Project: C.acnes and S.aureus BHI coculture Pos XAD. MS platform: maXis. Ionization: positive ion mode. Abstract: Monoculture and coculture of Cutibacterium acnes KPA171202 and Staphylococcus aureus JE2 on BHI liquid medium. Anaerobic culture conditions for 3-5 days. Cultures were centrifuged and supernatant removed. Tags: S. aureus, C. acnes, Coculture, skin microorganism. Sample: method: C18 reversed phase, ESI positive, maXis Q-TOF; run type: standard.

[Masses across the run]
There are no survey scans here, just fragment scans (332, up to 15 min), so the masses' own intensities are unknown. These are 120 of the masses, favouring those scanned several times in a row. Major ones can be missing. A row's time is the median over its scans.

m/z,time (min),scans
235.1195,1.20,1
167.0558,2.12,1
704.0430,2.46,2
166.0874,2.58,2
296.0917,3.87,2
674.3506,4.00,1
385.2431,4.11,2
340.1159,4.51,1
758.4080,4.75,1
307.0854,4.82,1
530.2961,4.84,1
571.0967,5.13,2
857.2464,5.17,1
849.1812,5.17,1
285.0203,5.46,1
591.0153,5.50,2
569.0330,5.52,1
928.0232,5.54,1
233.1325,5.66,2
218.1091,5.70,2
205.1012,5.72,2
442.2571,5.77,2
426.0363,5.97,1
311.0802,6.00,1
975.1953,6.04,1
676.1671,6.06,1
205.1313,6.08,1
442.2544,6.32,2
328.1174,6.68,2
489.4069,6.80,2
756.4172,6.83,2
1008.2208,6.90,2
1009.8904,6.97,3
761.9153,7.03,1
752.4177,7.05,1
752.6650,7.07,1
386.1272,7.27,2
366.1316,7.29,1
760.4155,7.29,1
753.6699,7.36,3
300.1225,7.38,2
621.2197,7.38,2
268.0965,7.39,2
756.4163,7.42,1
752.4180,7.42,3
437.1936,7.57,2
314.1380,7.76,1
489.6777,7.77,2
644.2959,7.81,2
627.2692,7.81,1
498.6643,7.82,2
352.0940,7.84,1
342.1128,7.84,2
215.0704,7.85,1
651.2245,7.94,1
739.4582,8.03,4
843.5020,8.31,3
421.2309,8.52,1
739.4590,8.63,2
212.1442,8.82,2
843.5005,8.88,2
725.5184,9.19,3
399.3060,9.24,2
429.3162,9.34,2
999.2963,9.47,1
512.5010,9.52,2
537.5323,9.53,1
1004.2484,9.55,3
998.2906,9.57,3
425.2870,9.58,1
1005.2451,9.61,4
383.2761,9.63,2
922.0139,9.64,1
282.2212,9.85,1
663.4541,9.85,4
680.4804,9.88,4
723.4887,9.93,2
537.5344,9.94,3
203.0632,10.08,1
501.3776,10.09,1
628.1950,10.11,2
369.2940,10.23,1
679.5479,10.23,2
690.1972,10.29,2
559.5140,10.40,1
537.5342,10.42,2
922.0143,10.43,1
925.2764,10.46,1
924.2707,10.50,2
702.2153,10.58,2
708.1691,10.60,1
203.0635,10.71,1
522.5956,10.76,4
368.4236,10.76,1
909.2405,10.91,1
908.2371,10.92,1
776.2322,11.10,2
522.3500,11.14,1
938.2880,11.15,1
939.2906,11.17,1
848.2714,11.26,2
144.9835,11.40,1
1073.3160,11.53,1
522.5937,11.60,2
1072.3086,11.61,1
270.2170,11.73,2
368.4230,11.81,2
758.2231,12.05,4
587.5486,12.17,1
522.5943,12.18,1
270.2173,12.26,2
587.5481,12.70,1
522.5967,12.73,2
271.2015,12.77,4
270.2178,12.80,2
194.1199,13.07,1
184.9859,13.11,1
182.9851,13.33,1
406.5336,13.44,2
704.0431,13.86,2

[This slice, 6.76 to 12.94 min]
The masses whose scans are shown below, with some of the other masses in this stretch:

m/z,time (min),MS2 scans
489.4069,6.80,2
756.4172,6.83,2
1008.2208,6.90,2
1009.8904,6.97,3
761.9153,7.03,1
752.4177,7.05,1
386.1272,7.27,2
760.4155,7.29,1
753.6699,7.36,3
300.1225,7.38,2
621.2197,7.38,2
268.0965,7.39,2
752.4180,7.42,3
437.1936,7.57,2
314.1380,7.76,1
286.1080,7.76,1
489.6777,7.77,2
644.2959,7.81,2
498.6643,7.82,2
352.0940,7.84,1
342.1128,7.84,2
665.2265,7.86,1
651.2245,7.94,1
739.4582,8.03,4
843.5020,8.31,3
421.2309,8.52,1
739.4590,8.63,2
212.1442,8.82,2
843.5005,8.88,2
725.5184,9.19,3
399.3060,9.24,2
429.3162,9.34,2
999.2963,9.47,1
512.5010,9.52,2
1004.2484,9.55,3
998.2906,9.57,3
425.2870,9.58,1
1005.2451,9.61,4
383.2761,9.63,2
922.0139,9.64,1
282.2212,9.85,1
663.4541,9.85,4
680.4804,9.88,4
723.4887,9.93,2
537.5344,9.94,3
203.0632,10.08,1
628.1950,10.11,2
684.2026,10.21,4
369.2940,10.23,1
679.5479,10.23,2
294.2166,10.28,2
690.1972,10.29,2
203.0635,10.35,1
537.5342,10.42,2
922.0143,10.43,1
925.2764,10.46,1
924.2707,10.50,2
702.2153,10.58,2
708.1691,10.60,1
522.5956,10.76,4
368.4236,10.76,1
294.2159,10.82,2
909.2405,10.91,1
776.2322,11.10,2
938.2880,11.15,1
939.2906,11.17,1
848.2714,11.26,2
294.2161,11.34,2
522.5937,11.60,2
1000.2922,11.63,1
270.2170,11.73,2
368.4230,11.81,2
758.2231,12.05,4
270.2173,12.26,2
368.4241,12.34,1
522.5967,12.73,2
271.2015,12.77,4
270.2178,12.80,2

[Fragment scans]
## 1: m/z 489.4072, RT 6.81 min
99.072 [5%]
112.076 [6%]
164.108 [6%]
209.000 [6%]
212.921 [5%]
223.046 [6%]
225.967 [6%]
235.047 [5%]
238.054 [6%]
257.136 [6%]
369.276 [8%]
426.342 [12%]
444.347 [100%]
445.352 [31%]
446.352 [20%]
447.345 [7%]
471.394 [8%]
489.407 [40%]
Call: Precursor loses C2H7N to 444.347. Small ions: 112.076 C6H10NO+.

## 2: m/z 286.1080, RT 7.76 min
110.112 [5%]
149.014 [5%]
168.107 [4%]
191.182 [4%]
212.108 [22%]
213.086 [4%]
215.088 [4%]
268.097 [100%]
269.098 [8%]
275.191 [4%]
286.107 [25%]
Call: Precursor loses H2O to 268.097, C2H2O3 to 212.108.

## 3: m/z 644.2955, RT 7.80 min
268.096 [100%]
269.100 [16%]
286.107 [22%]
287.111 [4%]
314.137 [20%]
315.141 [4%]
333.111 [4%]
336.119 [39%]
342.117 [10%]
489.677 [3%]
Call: Likely Coumarin 314, CCOC(=O)c1cc2cc3c4c(c2oc1=O)CCCN4CCC3 (C18H19NO4, [2M+NH4]+). Confidence 0.83. Likely class: Coumarins and derivatives. This ion alone may not settle the call.
Peaks:
- 342.117 C15H20NO8+
- 314.137 C18H20NO4+
- 286.107 C16H16NO4+ (*OC(=O)c1cc2cc3c4c(c2oc1=O)CCCN4CCC3)
- 268.096 C16H14NO3+ (*C(=O)c1cc2cc3c4c(c2oc1=O)CCCN4CCC3)

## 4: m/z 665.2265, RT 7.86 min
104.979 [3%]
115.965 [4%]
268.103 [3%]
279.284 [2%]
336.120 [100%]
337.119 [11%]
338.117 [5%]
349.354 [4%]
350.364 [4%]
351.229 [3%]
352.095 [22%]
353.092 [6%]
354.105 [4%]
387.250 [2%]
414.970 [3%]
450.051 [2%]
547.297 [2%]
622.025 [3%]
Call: Comes out with scan 3, and the two masses fit one molecule, C18H19NO4, as [2M+NH4]+ there and [2M+K]+ here. So this ion is probably C36H38KN2O8+.
Peaks:
- 338.117 C23H16NO2+

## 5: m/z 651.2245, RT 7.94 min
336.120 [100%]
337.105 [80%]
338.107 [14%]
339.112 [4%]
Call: Ranked ion formulas (unconfirmed): C29H40NaO15+, score 0.15.

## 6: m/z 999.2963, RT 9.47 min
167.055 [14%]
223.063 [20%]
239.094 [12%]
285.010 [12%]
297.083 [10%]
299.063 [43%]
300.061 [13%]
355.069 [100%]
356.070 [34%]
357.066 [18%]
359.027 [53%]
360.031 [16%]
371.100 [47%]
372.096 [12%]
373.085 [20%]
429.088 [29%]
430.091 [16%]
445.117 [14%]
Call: Likely siloxane background ion. Confidence 0.95.

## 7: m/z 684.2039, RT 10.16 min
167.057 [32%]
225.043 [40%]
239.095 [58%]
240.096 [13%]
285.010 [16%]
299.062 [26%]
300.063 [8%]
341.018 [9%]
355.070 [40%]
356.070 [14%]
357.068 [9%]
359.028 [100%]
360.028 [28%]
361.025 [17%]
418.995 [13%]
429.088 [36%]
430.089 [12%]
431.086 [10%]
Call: Likely siloxane background ion. Confidence 0.95.

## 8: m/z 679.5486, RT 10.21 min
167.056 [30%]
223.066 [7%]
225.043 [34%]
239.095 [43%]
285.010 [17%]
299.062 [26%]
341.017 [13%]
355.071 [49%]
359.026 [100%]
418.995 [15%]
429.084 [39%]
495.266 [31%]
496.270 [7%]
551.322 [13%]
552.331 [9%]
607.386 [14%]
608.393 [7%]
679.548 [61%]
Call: Likely siloxane background ion. Confidence 0.95.

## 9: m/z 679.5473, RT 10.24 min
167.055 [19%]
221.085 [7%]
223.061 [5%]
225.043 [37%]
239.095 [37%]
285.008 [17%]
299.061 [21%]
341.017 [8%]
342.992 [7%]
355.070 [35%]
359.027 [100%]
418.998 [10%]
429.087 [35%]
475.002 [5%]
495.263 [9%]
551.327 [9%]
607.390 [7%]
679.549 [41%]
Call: Likely siloxane background ion. Confidence 0.95.

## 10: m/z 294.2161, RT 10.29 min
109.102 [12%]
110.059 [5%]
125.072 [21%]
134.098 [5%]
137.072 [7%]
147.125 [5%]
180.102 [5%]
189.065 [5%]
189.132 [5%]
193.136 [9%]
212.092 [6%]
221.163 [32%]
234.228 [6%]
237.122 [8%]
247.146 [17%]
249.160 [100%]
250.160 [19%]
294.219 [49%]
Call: Ranked ion formulas (unconfirmed): C16H28N3O2+, score 0.15.

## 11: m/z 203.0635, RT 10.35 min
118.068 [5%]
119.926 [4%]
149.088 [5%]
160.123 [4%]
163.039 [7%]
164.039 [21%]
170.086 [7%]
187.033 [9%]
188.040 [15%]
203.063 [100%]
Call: Likely formula C11H10N2S ([M+H]+, ion C11H11N2S+).

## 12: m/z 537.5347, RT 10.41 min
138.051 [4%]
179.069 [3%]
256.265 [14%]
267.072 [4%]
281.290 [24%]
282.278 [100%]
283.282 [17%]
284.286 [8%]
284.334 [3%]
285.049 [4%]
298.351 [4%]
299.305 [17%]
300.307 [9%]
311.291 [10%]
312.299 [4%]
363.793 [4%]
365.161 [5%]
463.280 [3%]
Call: [M+H]+ of C34H68N2O2; a weak lead is N-[2-(hexadecanoylamino)ethyl]hexadecanamide, CCCCCCCCCCCCCCCC(=O)NCCNC(=O)CCCCCCCCCCCCCCC or something close to it. Confidence 0.53. Likely class: Fatty Acyls. This scan alone may not settle the call.
Peaks:
- 299.305 C18H39N2O+
- 282.278 C18H36NO+

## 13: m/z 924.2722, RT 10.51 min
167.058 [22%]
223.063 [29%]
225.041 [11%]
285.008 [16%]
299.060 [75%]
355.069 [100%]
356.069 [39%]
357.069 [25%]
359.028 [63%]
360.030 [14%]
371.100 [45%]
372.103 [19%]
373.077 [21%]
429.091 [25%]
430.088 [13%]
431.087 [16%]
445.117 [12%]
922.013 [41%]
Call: Likely siloxane background ion. Confidence 0.95.

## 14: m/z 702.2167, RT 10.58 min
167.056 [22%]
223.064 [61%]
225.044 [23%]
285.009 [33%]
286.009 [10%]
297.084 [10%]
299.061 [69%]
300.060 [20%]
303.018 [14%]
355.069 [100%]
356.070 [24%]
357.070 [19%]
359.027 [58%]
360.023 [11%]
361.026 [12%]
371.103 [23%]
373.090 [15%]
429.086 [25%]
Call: Likely siloxane background ion. Confidence 0.95.

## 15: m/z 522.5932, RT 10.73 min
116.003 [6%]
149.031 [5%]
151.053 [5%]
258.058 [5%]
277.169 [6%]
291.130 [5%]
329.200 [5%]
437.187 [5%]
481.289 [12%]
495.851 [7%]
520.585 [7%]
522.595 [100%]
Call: Best ion formula, uncertain: C36H76N+. This scan alone may not settle the call.

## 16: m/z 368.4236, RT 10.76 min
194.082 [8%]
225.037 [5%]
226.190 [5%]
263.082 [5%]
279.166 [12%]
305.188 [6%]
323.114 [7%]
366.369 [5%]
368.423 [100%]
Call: Best ion formula, uncertain: C25H54N+.

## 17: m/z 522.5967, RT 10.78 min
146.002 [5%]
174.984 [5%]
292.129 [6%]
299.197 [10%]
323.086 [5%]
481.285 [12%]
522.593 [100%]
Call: Best ion formula, uncertain: C36H76N+.

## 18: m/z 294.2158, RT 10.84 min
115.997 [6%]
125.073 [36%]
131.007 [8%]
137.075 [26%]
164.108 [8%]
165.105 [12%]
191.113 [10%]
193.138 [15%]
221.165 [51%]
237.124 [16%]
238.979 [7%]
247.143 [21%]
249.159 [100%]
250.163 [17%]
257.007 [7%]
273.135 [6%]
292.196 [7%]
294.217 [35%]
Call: Precursor loses C2H7N to 249.159.

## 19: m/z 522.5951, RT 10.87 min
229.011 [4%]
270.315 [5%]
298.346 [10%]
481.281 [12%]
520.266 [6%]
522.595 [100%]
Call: Ion formula C36H76N+; adduct and structure open.

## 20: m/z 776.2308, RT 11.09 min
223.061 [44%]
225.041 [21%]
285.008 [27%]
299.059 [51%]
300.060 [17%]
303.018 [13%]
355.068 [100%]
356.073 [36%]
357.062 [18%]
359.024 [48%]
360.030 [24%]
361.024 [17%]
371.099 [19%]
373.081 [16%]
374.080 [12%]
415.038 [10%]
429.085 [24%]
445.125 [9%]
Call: Likely siloxane background ion. Confidence 0.95.

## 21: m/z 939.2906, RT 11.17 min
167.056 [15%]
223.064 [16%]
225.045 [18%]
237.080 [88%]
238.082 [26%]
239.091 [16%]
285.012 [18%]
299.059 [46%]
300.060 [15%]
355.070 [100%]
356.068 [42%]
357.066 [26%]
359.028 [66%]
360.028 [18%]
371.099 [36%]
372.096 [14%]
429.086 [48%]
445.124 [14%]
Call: Likely siloxane background ion. Confidence 0.95.

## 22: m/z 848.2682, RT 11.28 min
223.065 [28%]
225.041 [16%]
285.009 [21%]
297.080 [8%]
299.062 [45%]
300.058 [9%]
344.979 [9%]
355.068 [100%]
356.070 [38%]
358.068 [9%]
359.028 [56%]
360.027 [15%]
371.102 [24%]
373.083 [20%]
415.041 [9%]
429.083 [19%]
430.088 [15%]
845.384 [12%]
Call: Likely siloxane background ion. Confidence 0.95.

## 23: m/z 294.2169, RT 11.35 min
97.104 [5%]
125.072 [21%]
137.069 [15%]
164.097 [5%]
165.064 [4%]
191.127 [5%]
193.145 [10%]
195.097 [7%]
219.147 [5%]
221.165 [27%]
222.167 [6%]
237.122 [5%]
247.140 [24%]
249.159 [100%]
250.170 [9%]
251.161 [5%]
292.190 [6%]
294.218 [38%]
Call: Precursor loses C2H7N to 249.159. Ranked ion formulas (unconfirmed): C16H28N3O2+, score 0.15.

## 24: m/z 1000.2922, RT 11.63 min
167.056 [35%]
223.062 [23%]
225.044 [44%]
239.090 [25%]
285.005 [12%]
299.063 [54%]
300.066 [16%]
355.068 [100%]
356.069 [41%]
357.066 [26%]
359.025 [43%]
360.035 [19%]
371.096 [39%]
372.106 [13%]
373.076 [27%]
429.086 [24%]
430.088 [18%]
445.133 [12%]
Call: Likely siloxane background ion. Confidence 0.95.

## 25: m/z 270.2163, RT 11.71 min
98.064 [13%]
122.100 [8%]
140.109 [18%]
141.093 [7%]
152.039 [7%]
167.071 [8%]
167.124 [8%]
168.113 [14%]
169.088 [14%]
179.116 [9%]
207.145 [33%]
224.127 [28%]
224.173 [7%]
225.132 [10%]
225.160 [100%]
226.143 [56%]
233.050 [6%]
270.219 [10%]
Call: Best ion formula, uncertain: C14H28N3O2+. This scan alone may not settle the call. Much of the strong signal is not assigned to this ion.

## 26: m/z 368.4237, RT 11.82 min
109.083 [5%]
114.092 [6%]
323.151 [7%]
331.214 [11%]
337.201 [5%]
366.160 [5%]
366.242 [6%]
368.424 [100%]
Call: Best ion formula, uncertain: C25H54N+.

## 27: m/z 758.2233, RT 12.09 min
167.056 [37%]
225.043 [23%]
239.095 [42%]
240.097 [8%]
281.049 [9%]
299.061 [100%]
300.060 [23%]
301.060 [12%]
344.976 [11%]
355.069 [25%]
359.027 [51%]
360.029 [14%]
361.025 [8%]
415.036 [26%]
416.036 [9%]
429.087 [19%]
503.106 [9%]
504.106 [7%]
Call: Likely siloxane background ion. Confidence 0.95.

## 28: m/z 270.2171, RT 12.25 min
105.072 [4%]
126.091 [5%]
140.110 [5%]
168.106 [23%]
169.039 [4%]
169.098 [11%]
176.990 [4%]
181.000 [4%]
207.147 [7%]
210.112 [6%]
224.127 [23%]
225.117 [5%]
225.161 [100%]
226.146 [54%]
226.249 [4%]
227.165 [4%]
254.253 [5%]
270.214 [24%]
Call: Best ion formula, uncertain: C14H28N3O2+. This scan alone may not settle the call.

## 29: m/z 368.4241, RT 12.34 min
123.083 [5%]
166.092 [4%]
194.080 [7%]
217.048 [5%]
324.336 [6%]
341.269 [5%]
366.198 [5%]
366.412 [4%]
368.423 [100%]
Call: Best ion formula, uncertain: C25H54N+.

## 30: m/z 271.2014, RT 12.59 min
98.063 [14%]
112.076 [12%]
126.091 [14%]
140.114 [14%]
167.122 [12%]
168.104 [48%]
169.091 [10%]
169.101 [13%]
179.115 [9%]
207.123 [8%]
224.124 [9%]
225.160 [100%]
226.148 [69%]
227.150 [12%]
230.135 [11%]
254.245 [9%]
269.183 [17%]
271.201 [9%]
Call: Precursor loses C2H6O to 225.160. Small ions: 126.091 C7H12NO+.

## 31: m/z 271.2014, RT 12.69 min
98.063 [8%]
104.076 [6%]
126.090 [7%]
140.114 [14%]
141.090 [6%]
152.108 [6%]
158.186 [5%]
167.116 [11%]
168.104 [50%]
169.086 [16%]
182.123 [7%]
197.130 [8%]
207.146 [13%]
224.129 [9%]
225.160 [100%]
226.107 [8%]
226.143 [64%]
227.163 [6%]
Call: Precursor loses C2H7N to 226.143, C2H6O to 225.160.

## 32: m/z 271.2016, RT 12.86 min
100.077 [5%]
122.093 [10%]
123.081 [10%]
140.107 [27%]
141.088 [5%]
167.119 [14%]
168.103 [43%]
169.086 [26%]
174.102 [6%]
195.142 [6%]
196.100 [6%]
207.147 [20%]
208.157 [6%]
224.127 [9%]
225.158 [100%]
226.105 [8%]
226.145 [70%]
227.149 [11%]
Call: Precursor loses C2H7N to 226.145. Small ions: 169.086 C9H13O3+, 140.107 C8H14NO+, 123.081 C8H11O+.

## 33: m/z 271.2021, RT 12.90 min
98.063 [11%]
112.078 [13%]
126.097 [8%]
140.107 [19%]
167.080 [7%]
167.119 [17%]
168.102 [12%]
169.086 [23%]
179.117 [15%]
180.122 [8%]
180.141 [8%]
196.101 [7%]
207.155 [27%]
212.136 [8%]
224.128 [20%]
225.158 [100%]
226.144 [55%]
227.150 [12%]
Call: Precursor loses C2H7N to 226.144. Small ions: 169.086 C9H13O3+, 140.107 C8H14NO+. Ranked ion formulas (unconfirmed): C14H27N2O3+, score 0.20.

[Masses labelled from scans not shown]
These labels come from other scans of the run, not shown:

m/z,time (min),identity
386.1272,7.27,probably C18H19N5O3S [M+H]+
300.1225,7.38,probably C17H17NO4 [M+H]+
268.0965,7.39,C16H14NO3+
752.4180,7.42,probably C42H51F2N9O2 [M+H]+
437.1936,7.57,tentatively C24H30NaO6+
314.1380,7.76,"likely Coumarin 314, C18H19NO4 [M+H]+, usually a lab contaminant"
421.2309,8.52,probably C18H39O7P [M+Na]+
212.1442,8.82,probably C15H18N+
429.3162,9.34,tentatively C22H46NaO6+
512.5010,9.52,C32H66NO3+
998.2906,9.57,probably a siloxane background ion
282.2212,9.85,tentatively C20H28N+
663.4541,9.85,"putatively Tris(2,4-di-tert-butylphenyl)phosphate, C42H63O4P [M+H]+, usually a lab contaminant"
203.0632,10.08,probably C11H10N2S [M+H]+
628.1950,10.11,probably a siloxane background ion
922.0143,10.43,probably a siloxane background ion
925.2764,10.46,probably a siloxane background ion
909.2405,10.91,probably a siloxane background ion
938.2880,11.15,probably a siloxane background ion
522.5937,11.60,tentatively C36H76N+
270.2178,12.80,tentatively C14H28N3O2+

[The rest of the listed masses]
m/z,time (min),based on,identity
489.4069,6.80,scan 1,no label
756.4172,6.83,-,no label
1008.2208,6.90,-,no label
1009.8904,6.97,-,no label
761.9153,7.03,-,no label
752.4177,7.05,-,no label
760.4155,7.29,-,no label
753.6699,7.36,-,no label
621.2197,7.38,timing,probably [2M+Na]+ of the molecule that gives 300.1225 (C17H17NO4)
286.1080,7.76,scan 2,no label
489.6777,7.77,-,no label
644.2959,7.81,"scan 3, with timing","probably [2M+NH4]+ of the molecule that gives 314.1380 (likely Coumarin 314), usually a lab contaminant"
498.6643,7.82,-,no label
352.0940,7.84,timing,"probably [M+K]+ of the molecule that gives 314.1380 (likely Coumarin 314), usually a lab contaminant"
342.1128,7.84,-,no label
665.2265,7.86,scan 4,tentatively C36H38KN2O8+
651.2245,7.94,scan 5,no label
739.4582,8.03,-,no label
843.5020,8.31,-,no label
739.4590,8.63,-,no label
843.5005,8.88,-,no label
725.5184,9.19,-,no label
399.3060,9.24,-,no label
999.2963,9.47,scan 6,probably a siloxane background ion
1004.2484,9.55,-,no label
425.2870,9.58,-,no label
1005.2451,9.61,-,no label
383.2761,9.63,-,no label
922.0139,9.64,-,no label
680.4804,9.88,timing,"probably [M+NH4]+ of the molecule that gives 663.4541 (putatively Tris(2,4-di-tert-butylphenyl)phosphate), usually a lab contaminant"
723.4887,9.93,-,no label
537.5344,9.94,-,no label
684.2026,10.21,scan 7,probably a siloxane background ion
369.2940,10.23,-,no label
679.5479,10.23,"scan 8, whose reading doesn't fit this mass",no label
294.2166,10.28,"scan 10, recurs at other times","no label (perhaps background, or a peak's tail)"
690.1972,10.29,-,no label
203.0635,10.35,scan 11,probably C11H10N2S [M+H]+
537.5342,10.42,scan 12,"tentatively N-[2-(hexadecanoylamino)ethyl]hexadecanamide or an isomer, C34H68N2O2 [M+H]+, usually a lab contaminant"
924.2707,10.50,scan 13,probably a siloxane background ion
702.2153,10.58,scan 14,probably a siloxane background ion
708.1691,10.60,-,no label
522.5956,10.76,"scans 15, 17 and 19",tentatively C36H76N+
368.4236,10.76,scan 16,tentatively C25H54N+
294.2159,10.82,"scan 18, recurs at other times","no label (perhaps background, or a peak's tail)"
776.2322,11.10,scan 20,probably a siloxane background ion
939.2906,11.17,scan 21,probably a siloxane background ion
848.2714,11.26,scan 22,probably a siloxane background ion
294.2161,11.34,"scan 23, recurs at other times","no label (perhaps background, or a peak's tail)"
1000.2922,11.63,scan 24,probably a siloxane background ion
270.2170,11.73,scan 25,tentatively C14H28N3O2+ (the spectrum may be mixed)
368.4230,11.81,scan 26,tentatively C25H54N+
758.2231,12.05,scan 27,probably a siloxane background ion
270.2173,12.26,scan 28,tentatively C14H28N3O2+
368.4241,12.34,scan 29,tentatively C25H54N+
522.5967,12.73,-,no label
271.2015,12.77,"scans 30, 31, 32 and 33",no label

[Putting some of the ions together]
- At 7.38 min, 2 masses probably come from one molecule, C17H17NO4: 300.1225 [M+H]+ and 621.2197 [2M+Na]+.
- At 7.76 min, 3 masses probably come from one molecule, likely Coumarin 314 (C18H19NO4), usually a lab contaminant: 314.1380 [M+H]+, 352.0940 [M+K]+ and 644.2959 [2M+NH4]+.
- At 9.85 min, 2 masses probably come from one molecule, putatively Tris(2,4-di-tert-butylphenyl)phosphate (C42H63O4P), usually a lab contaminant: 663.4541 [M+H]+ and 680.4804 [M+NH4]+.